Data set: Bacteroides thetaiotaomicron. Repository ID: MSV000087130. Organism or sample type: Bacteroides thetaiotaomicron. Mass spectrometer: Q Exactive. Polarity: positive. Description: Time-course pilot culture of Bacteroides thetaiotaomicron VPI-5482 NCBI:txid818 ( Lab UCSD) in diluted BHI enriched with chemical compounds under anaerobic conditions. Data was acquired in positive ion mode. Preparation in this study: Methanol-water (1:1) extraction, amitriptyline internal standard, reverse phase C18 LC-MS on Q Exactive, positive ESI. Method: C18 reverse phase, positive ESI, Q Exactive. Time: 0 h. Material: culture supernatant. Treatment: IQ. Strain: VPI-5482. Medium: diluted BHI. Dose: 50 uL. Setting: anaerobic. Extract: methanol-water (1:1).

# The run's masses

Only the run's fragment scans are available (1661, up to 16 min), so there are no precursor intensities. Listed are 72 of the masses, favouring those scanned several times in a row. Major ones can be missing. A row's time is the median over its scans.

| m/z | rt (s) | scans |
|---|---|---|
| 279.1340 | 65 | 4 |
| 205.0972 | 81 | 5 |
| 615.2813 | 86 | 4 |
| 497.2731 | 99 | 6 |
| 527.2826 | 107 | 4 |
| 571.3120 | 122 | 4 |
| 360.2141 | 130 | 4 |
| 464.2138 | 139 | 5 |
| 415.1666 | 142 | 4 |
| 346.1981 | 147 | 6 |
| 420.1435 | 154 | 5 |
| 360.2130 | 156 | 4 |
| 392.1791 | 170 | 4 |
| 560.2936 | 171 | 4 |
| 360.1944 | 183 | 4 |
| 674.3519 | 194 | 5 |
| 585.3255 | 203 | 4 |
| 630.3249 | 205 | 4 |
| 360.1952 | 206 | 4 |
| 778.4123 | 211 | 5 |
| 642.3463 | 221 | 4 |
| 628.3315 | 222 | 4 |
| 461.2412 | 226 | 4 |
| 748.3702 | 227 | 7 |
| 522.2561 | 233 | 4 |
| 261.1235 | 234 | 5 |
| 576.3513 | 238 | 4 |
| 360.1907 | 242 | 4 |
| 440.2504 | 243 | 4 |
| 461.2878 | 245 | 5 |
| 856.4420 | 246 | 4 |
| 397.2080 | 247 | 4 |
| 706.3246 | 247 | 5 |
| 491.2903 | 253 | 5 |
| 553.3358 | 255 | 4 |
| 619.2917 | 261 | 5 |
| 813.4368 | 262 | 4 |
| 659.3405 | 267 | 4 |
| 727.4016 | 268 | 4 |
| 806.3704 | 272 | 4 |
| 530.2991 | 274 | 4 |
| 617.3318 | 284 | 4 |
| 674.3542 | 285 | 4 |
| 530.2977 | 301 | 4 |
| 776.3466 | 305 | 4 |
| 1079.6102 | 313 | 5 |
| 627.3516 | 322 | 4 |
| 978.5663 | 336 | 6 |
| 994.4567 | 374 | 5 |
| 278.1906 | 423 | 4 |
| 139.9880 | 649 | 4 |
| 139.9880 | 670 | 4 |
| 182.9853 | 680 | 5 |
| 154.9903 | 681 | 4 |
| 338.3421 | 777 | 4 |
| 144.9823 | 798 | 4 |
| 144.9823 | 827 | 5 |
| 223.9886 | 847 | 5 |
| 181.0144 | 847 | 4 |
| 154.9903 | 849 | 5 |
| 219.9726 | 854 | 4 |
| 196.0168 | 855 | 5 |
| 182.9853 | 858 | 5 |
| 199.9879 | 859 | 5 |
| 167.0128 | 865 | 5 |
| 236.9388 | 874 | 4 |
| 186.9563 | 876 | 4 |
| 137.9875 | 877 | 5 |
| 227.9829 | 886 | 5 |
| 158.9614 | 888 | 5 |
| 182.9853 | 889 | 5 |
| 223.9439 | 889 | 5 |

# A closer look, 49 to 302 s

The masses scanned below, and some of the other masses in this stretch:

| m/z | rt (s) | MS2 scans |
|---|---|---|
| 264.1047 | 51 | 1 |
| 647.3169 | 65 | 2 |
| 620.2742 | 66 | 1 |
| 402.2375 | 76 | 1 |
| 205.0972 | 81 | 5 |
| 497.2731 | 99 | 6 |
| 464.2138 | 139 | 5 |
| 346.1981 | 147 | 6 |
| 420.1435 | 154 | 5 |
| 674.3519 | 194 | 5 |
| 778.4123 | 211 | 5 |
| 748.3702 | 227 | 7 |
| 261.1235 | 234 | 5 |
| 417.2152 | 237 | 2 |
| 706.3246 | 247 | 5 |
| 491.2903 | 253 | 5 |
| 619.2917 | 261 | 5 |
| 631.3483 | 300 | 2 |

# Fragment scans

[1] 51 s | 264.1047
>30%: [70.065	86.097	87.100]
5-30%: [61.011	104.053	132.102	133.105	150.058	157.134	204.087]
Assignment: Small ions: 132.102 C6H14NO2+, 86.097 C5H12N+, 70.065 C4H8N+. Commonly read as 86.097 (leucine or isoleucine immonium), 70.065 (proline immonium), though other structures fit.

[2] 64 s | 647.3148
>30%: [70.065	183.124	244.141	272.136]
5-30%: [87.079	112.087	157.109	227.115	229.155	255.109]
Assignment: Small ions: 112.087 C5H10N3+, 70.065 C4H8N+. Commonly read as 70.065 (proline immonium), though other structures fit.

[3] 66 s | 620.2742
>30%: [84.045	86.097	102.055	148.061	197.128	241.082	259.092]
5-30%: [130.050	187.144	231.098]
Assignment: Small ions: 148.061 C5H10NO4+, 130.050 C5H8NO3+, 102.055 C4H8NO2+, 86.097 C5H12N+, 84.045 C4H6NO+. Commonly read as 86.097 (leucine or isoleucine immonium), 84.045 (glutamate or glutamine fragment), though other structures fit.

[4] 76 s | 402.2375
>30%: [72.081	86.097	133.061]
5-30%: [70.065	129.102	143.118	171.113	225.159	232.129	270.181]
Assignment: Tentative formulas, best first: C22H32N3O4+, score 0.52. The first would be C22H31N3O4 as [M+H]+. Under C22H32N3O4+: assigned product ions: 270.181 C13H24N3O3+, 232.129 C9H18N3O4+, 225.159 C12H21N2O2+, 171.113 C8H15N2O2+, 143.118 C7H15N2O+, 133.061 C4H9N2O3+, 129.102 C6H13N2O+, 86.097 C5H12N+, 72.081 C4H10N+, 70.065 C4H8N+.

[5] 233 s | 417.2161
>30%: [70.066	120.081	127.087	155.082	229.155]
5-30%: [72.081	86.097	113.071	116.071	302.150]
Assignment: Small ions: 155.082 C7H11N2O2+, 127.087 C6H11N2O+, 120.081 C8H10N+, 116.071 C5H10NO2+, 113.071 C5H9N2O+, 86.097 C5H12N+, 72.081 C4H10N+, 70.066 C4H8N+. Commonly read as 120.081 (phenylalanine immonium), 86.097 (leucine or isoleucine immonium), 70.066 (proline immonium), though other structures fit.

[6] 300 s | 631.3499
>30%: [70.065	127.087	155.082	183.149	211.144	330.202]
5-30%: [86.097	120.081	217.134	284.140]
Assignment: Small ions: 155.082 C7H11N2O2+, 127.087 C6H11N2O+, 120.081 C8H10N+, 86.097 C5H12N+, 70.065 C4H8N+. Commonly read as 120.081 (phenylalanine immonium), 86.097 (leucine or isoleucine immonium), 70.065 (proline immonium), though other structures fit.

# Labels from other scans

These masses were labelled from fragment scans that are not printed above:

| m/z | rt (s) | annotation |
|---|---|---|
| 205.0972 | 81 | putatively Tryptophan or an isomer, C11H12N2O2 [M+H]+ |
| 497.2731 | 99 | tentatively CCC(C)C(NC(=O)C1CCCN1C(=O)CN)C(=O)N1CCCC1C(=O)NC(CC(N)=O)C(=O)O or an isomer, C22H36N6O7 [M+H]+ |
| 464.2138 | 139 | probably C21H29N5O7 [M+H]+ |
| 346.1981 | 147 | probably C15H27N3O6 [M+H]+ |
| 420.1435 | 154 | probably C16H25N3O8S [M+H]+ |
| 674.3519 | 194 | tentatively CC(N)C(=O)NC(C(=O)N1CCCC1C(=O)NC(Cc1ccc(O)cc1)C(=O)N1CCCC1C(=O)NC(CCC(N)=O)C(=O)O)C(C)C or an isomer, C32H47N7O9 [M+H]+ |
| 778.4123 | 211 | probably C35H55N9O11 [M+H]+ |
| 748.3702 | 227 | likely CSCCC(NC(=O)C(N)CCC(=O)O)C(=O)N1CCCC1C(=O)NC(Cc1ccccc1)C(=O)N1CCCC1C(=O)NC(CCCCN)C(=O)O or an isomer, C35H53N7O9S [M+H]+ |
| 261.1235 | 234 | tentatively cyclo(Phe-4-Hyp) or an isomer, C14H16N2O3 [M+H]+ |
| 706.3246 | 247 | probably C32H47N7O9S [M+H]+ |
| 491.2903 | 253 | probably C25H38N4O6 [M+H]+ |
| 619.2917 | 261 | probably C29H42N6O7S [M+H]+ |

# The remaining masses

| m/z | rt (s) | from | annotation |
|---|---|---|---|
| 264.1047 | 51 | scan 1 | no label |
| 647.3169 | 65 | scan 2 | no label |
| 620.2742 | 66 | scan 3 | no label |
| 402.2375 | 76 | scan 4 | no label |
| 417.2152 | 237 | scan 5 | no label |
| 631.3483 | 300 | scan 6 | no label |